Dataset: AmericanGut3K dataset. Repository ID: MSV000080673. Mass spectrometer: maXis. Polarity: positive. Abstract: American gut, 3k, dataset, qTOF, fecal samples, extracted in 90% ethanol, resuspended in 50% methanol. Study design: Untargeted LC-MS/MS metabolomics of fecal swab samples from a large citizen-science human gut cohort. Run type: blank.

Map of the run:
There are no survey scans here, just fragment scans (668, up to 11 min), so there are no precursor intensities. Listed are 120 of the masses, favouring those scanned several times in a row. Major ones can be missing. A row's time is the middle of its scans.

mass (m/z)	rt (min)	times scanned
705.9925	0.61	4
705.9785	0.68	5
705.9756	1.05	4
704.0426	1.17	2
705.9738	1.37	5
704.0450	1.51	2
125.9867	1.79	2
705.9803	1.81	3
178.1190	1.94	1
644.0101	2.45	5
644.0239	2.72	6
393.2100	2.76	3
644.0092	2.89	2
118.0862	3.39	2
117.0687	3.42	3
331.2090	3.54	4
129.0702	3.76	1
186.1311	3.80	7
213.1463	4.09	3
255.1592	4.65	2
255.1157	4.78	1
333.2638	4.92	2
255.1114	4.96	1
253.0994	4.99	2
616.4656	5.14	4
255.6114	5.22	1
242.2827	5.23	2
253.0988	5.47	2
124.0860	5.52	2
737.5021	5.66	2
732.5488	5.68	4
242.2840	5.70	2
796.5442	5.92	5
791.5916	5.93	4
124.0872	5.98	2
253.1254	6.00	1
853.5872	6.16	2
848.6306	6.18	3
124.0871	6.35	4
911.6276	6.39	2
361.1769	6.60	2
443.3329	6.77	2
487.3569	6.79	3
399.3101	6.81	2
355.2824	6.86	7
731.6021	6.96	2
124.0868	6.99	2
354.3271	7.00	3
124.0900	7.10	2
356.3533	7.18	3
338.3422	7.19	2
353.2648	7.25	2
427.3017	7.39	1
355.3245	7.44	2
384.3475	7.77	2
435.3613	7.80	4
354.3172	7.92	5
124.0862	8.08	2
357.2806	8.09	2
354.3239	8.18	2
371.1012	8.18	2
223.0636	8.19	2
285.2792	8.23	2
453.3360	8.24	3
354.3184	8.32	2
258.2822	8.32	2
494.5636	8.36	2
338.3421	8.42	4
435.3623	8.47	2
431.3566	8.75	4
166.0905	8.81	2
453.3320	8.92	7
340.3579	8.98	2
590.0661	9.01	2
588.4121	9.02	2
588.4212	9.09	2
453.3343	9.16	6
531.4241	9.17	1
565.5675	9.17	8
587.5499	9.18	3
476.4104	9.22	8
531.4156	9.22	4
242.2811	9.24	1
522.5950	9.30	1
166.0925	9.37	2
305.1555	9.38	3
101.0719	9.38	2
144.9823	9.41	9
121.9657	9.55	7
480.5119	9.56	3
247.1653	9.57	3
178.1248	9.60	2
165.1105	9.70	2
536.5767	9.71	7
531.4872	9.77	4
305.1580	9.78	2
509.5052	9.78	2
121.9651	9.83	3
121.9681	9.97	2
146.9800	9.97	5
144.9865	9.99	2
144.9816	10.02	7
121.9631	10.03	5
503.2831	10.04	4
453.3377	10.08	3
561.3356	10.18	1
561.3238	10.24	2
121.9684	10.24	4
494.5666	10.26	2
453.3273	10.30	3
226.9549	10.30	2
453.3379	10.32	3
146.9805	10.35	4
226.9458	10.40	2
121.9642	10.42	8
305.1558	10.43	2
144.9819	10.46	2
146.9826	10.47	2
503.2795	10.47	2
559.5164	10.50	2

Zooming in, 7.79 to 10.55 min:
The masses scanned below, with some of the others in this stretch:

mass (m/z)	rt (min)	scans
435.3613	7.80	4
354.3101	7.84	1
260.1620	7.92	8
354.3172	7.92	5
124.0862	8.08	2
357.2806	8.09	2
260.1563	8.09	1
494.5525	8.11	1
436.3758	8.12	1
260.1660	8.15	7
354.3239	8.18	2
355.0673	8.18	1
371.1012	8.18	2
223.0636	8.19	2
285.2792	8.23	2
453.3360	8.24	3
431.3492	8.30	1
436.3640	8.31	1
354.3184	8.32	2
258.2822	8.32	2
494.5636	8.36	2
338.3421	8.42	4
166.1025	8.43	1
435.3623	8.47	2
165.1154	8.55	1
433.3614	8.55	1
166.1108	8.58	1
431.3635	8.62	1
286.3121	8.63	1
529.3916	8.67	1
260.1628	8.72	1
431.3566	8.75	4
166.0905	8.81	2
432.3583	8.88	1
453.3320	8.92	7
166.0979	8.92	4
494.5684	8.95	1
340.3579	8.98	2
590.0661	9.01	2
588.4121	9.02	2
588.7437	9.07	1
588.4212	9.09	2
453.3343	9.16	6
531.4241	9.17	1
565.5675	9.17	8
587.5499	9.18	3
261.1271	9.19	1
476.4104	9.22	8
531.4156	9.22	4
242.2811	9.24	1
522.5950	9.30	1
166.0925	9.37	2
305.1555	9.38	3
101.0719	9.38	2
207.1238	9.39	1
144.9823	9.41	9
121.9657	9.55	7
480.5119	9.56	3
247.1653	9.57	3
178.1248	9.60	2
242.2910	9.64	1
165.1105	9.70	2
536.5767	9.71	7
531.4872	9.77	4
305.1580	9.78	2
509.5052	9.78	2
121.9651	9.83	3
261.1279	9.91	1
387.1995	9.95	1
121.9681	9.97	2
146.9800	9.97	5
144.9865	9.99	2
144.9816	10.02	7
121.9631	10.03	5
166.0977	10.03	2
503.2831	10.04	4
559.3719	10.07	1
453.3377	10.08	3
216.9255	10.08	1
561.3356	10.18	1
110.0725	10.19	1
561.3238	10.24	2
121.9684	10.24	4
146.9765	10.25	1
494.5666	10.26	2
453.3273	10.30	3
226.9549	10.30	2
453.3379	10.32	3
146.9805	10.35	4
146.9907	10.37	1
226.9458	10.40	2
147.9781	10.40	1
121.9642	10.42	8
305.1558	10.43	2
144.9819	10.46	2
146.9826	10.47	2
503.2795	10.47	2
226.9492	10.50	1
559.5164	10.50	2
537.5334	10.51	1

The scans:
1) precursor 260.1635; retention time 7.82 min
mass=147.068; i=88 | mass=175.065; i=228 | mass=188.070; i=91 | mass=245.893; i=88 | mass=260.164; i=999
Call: Likely 2-heptyl-3-hydroxy-4(1H)-Quinolone, CCCCCCCc1nc2ccccc2c(O)c1O (C16H21NO2, [M+H]+).

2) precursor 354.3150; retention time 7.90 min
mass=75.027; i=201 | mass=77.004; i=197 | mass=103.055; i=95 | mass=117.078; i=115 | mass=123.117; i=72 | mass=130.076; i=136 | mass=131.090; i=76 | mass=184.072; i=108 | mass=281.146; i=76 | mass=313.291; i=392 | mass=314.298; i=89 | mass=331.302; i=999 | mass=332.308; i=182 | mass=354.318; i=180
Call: Small ions: 123.117 C9H15+, 103.055 C8H7+. Formula: undetermined. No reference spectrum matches.

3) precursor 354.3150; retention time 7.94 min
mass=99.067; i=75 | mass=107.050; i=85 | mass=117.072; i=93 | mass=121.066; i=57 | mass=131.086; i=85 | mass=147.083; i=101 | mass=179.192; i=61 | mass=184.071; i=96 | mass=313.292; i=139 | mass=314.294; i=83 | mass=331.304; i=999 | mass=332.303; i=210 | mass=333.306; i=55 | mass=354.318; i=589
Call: Small ions: 107.050 C7H7O+. Formula: undetermined. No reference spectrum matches.

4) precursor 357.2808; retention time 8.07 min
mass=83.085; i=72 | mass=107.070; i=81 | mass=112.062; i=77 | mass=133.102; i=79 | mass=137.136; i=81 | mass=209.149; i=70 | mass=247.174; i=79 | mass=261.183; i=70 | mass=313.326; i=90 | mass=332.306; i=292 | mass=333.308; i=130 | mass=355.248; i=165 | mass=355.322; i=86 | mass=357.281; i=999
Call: Best ion formula, uncertain: C24H37O2+. This scan alone may not settle the call.

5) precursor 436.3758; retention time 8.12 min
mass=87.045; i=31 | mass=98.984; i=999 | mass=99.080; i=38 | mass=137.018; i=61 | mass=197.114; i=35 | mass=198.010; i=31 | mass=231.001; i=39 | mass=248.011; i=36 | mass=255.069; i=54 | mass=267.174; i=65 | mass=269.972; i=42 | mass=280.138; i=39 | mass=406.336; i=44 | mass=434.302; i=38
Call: Best ion formula, uncertain: C27H50NO3+. This scan alone may not settle the call. Much of the strong signal is not assigned to this ion.

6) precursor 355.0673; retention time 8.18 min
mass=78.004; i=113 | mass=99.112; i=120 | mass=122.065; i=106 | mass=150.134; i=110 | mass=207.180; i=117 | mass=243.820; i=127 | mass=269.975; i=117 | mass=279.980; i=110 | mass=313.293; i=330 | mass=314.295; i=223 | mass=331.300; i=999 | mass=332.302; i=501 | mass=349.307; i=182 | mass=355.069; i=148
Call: Formula: undetermined. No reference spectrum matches.

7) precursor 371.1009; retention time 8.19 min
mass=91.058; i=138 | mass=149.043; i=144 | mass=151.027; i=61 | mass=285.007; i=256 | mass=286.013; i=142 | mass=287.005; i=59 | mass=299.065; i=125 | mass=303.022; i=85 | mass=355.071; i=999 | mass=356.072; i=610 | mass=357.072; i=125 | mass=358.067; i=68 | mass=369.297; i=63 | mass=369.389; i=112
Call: Reads as siloxane background ion. (p = 0.95)

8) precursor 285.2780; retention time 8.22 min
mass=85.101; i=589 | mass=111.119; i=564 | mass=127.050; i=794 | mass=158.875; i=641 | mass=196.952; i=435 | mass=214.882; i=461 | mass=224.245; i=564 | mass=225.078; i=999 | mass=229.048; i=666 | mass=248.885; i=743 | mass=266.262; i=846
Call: Likely formula C18H36O2 ([M+H]+, ion C18H37O2+).

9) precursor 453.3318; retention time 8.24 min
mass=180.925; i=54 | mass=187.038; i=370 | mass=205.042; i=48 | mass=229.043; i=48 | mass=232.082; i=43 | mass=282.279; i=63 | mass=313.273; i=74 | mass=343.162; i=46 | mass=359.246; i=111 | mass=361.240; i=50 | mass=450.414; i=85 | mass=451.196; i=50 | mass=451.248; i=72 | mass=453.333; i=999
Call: Best ion formula, uncertain: C28H46NaO3+. Another ion of the same compound would help confirm this.

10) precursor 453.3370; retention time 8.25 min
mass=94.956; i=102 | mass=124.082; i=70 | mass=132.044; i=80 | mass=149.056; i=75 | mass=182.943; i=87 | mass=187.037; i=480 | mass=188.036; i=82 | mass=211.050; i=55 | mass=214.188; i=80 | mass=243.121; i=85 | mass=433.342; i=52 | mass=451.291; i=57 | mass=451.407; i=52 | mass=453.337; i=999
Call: Best ion formula, uncertain: C30H45O3+.

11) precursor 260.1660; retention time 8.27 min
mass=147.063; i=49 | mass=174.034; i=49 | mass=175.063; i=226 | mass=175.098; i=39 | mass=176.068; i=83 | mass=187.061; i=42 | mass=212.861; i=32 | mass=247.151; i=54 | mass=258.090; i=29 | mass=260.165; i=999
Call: Best ion formula, uncertain: C16H22NO2+.

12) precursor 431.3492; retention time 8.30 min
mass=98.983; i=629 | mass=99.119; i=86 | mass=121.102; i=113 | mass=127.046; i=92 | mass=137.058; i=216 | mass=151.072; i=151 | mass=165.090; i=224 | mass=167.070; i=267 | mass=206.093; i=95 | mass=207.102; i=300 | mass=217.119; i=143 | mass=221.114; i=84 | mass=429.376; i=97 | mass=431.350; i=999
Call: Best ion formula, uncertain: C28H47O3+. This scan alone may not settle the call.

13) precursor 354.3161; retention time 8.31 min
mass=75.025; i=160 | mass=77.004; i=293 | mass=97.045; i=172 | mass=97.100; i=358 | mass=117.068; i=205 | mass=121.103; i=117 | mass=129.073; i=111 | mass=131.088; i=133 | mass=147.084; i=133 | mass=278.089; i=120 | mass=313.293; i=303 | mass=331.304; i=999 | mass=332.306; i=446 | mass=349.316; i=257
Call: Small ions: 97.100 C7H13+. Formula: undetermined. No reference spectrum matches.

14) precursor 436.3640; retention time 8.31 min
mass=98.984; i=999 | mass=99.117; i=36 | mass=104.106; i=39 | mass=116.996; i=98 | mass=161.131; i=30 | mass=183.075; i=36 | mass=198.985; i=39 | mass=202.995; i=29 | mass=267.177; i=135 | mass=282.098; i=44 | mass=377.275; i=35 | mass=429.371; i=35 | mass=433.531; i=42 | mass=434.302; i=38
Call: Tentatively Tris(2-ethylhexyl)phosphate, CCCCC(CC)COP(=O)(OCC(CC)CCCC)OCC(CC)CCCC or a related isomer (C24H51O4P, [M+H]+). What was isolated is the M+1 isotope of that ion. (p = 0.60)

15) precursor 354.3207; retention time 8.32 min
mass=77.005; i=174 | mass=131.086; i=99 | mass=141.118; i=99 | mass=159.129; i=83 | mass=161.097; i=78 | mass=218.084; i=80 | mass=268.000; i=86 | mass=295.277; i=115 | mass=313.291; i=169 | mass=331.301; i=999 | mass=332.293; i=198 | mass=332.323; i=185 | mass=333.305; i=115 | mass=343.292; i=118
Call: Small ions: 131.086 C10H11+. Formula: undetermined. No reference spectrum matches.

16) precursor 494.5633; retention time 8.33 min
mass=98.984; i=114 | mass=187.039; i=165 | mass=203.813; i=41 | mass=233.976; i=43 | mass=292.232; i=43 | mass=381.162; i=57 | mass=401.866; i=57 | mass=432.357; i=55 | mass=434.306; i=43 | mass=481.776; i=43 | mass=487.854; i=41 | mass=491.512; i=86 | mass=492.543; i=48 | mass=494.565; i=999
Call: Best ion formula, uncertain: C34H72N+. This scan alone may not settle the call.

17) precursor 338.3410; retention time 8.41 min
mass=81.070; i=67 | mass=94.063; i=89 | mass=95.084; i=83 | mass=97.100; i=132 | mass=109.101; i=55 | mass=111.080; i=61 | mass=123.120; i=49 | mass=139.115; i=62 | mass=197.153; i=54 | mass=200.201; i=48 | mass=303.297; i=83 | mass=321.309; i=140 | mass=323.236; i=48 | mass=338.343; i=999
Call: Composition C22H44NO+; not identified further.

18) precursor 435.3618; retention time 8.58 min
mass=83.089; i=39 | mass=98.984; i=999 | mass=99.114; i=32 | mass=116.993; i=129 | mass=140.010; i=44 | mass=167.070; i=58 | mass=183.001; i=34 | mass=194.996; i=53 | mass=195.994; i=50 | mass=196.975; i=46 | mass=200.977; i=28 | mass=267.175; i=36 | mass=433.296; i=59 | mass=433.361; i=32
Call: Likely formula C24H51O4P ([M+H]+, ion C24H52O4P+). This scan alone may not settle the call. (p = 0.83).
Chance of each structure for C24H51O4P [M+H]+: Tris(2-ethylhexyl)phosphate, CCCCC(CC)COP(=O)(OCC(CC)CCCC)OCC(CC)CCCC 27% | trioctyl phosphate, CCCCCCCCOP(=O)(OCCCCCCCC)OCCCCCCCC 4% | didodecyl hydrogen phosphate, CCCCCCCCCCCCOP(=O)(O)OCCCCCCCCCCCC 3% | something else 66%
Peaks: m/z 98.984 H4O4P+

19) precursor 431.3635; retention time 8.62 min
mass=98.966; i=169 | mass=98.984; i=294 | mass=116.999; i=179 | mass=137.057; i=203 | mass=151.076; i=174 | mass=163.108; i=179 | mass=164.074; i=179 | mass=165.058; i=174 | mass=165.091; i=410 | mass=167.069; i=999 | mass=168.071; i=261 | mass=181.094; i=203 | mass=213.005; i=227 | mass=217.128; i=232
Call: Formula: undetermined. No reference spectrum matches.

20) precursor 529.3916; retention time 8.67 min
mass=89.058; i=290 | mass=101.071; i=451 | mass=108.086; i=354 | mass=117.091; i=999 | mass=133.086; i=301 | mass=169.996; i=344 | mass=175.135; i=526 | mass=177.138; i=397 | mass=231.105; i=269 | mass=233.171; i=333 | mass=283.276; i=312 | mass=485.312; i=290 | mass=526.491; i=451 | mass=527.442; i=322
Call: Best ion formula, uncertain: C33H53O5+. This scan alone may not settle the call. Much of the strong signal is not assigned to this ion.

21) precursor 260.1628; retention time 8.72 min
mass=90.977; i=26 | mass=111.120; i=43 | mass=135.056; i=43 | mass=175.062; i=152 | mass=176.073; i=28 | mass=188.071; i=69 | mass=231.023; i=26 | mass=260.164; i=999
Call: Likely formula C16H21NO2 ([M+H]+, ion C16H22NO2+). (p = 0.72).
Chance of each structure for C16H21NO2 [M+H]+: 2-heptyl-3-hydroxy-4(1H)-Quinolone, CCCCCCCc1nc2ccccc2c(O)c1O 23% | something else 77%
Peaks: m/z 260.164 C16H22NO2+ precursor | m/z 188.071 C11H10NO2+ | m/z 175.062 C10H9NO2+•

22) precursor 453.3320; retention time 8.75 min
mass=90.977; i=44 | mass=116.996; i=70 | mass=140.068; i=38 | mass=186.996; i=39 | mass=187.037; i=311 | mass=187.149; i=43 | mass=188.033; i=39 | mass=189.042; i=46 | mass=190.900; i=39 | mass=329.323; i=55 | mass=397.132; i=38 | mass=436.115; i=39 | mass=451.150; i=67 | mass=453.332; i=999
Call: Best ion formula, uncertain: C28H46NaO3+. Another ion of the same compound would help confirm this.

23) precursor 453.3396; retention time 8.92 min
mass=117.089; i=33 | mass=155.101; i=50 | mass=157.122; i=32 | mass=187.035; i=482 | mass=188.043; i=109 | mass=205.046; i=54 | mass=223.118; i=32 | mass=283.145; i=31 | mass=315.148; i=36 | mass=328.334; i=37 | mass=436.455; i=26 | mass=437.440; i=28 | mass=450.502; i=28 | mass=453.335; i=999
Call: Best ion formula, uncertain: C30H45O3+. This scan alone may not settle the call.

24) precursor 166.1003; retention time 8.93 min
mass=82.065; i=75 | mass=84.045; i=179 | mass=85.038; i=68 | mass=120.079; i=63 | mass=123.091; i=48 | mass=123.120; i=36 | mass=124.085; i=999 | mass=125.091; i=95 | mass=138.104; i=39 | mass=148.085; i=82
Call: Formula: undetermined. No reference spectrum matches.

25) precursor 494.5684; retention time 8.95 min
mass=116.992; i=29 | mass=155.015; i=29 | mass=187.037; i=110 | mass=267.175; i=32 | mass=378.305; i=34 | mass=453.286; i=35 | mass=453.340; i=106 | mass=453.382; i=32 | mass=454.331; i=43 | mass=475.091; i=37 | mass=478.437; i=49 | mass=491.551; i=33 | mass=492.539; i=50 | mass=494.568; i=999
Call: Best ion formula, uncertain: C34H72N+. This scan alone may not settle the call.

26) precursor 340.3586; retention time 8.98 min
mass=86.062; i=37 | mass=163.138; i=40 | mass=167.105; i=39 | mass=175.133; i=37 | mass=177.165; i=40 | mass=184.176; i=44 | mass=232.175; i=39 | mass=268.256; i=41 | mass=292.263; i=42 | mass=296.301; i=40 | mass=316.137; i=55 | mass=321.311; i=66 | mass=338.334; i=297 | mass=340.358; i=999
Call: Best ion formula, uncertain: C22H46NO+. This scan alone may not settle the call.

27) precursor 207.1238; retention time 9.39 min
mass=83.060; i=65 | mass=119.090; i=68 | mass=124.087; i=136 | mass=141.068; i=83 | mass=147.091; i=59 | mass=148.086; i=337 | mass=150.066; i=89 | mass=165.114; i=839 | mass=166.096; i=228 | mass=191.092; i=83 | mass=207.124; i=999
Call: Likely formula C10H14N4O ([M+H]+, ion C10H15N4O+). (p = 0.80).
Peaks: m/z 207.124 C10H15N4O+ precursor | m/z 191.092 C9H11N4O+ | m/z 165.114 C8H13N4+ | m/z 150.066 C7H8N3O+ | m/z 148.086 C8H10N3+ | m/z 147.091 C9H11N2+ | m/z 124.087 C6H10N3+ | m/z 83.060 C4H7N2+

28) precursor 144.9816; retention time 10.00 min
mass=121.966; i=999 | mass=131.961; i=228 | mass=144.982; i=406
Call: Reads as inorganic or metal-containing ion. (p = 0.80)

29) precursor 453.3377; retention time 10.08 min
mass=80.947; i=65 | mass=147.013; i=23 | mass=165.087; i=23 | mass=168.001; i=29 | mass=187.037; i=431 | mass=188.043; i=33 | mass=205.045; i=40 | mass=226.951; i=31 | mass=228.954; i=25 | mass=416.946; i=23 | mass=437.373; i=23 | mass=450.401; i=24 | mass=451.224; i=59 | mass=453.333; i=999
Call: Best ion formula, uncertain: C30H45O3+.

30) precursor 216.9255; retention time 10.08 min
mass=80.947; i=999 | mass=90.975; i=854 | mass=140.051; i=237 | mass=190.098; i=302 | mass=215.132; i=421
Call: Reads as inorganic or metal-containing ion. This scan alone may not settle the call. (p = 0.69)

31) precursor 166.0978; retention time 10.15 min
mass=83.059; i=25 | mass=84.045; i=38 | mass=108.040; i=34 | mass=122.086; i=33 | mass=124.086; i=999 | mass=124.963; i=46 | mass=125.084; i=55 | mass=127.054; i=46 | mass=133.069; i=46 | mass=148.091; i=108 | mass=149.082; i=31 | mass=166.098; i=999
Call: Likely formula C8H11N3O ([M+H]+, ion C8H12N3O+). This scan alone may not settle the call. (p = 0.83).
Peaks: m/z 166.098 C8H12N3O+ precursor | m/z 124.086 C6H10N3+

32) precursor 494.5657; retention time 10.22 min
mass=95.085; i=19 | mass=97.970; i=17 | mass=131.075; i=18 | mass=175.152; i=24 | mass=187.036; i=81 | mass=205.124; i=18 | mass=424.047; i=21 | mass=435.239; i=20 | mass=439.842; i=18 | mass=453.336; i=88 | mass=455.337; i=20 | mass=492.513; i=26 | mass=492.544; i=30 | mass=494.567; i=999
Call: Best ion formula, uncertain: C34H72N+.

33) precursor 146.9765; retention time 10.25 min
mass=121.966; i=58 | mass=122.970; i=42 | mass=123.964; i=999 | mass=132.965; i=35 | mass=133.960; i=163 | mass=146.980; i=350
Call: Reads as inorganic or metal-containing ion. (p = 0.80)

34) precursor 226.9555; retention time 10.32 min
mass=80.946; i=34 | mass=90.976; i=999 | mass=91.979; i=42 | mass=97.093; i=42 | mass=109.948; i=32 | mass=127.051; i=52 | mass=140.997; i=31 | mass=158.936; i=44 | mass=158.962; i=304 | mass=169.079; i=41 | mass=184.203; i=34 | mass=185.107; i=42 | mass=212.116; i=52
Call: Reads as inorganic or metal-containing ion. This scan alone may not settle the call. (p = 0.71)

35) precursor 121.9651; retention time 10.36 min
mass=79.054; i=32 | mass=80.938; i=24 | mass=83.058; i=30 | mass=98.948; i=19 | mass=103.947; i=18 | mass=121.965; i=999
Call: Reads as inorganic or metal-containing ion. This scan alone may not settle the call. (p = 0.69)

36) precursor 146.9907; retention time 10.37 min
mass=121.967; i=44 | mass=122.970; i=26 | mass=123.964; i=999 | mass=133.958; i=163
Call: Reads as inorganic or metal-containing ion. (p = 0.80)

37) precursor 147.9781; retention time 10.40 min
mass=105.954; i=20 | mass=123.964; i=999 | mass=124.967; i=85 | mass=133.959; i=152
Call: Reads as inorganic or metal-containing ion. (p = 0.80)

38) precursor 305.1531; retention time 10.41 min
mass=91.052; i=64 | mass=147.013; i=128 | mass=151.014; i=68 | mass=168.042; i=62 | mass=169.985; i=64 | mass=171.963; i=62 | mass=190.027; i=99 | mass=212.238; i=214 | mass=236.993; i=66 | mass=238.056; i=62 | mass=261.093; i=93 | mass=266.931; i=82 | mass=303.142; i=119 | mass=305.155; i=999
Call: Formula: undetermined. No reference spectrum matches.

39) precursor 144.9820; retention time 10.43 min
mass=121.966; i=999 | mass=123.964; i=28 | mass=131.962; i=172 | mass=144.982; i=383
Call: Reads as inorganic or metal-containing ion. (p = 0.80)

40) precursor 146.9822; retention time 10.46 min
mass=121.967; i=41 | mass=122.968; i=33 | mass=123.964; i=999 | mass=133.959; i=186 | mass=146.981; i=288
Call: Reads as inorganic or metal-containing ion. (p = 0.80)

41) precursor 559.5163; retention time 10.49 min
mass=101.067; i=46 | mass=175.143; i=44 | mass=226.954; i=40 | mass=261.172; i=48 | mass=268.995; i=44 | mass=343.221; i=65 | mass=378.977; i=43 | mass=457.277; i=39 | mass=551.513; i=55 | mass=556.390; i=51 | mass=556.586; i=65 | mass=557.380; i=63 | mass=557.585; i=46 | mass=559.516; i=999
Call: Best ion formula, uncertain: C34H68N2NaO2+. Another ion of the same compound would help confirm this.

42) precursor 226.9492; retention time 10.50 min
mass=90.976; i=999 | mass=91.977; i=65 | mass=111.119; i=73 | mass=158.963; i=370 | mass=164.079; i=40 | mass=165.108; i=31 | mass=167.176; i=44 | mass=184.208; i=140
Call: Reads as salt cluster ion. This scan alone may not settle the call. (p = 0.75)

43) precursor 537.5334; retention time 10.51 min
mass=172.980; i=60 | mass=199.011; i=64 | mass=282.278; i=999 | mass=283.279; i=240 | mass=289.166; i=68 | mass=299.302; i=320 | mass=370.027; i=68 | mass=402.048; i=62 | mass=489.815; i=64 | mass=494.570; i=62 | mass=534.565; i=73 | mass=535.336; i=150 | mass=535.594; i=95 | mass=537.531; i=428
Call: Best ion formula, uncertain: C34H69N2O2+. (p = 0.56).
Chance of each structure for C34H68N2O2 [M+H]+: N-[2-(hexadecanoylamino)ethyl]hexadecanamide, CCCCCCCCCCCCCCCC(=O)NCCNC(=O)CCCCCCCCCCCCCCC 38% | something else 62%
Peaks: m/z 537.531 C34H69N2O2+ precursor | m/z 282.278 C18H36NO+

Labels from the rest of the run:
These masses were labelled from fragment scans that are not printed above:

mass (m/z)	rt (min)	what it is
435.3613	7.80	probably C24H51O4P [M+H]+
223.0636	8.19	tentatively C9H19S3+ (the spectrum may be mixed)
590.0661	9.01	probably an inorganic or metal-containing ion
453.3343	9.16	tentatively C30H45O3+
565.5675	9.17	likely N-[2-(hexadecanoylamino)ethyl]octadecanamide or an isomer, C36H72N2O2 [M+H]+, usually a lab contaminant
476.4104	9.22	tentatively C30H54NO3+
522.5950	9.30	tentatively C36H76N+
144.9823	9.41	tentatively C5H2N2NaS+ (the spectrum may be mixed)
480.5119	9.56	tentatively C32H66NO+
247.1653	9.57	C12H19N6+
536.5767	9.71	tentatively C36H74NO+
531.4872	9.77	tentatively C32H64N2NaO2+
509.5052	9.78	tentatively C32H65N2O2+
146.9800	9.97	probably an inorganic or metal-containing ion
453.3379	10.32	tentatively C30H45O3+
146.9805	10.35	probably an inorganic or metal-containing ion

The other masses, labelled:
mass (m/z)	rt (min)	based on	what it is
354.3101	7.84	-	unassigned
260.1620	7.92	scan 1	likely 2-heptyl-3-hydroxy-4(1H)-Quinolone, C16H21NO2 [M+H]+
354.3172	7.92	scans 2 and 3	unassigned
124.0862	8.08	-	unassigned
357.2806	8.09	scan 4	tentatively C24H37O2+
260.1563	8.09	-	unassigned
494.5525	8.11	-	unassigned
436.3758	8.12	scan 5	tentatively C27H50NO3+ (the spectrum may be mixed)
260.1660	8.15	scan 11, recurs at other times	tentatively C16H22NO2+ (perhaps background, or a peak's tail)
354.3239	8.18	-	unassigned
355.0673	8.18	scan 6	unassigned
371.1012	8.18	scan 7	probably a siloxane background ion
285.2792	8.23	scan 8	probably C18H36O2 [M+H]+
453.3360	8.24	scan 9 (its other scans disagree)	tentatively C28H46NaO3+
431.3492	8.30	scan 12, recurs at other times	tentatively C28H47O3+ (perhaps background, or a peak's tail)
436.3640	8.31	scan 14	perhaps an isotope peak of C24H52O4P+
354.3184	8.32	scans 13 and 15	unassigned
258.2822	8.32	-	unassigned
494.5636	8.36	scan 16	tentatively C34H72N+
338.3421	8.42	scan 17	probably C22H44NO+
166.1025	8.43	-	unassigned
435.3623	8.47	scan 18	probably C24H51O4P [M+H]+
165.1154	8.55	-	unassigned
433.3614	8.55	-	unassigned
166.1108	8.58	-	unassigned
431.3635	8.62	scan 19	unassigned
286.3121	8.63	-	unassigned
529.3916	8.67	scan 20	tentatively C33H53O5+ (the spectrum may be mixed)
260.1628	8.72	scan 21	probably C16H21NO2 [M+H]+
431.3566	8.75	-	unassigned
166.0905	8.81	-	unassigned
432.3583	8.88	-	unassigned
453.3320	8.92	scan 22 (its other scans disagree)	tentatively C28H46NaO3+
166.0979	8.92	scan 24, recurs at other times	unassigned (perhaps background, or a peak's tail)
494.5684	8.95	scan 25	tentatively C34H72N+
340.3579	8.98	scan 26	tentatively C22H46NO+
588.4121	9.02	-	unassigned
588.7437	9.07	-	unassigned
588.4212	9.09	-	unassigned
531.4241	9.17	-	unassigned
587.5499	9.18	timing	probably [M+Na]+ of the molecule that gives 565.5675 (likely N-[2-(hexadecanoylamino)ethyl]octadecanamide or an isomer), usually a lab contaminant
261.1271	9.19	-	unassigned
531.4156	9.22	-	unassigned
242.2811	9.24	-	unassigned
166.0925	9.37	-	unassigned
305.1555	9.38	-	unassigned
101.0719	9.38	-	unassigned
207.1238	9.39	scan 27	probably C10H14N4O [M+H]+
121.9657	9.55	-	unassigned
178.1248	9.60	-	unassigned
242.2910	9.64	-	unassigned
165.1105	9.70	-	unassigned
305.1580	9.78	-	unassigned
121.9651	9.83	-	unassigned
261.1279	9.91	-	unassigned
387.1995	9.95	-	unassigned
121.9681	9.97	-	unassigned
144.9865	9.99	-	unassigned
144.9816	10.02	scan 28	probably an inorganic or metal-containing ion
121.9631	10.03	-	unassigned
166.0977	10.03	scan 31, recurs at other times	probably C8H11N3O [M+H]+ (perhaps background, or a peak's tail)
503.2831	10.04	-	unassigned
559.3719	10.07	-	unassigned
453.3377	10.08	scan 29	tentatively C30H45O3+
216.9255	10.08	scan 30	probably an inorganic or metal-containing ion
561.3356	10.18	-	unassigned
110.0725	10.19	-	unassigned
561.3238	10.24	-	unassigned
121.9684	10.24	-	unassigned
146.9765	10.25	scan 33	probably an inorganic or metal-containing ion
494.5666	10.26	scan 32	tentatively C34H72N+
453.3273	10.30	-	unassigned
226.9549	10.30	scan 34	probably an inorganic or metal-containing ion
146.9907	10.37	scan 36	probably an inorganic or metal-containing ion
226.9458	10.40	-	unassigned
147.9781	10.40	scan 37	probably an inorganic or metal-containing ion
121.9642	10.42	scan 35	probably an inorganic or metal-containing ion
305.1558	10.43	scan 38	unassigned
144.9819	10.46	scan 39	probably an inorganic or metal-containing ion
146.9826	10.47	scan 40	probably an inorganic or metal-containing ion
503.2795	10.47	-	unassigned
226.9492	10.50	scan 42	probably a salt cluster ion
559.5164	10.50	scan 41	tentatively C34H68N2NaO2+
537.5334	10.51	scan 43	tentatively C34H69N2O2+

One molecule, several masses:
- At 9.17 min, 2 masses probably come from one molecule, likely N-[2-(hexadecanoylamino)ethyl]octadecanamide or an isomer (C36H72N2O2), usually a lab contaminant: 565.5675 [M+H]+ and 587.5499 [M+Na]+.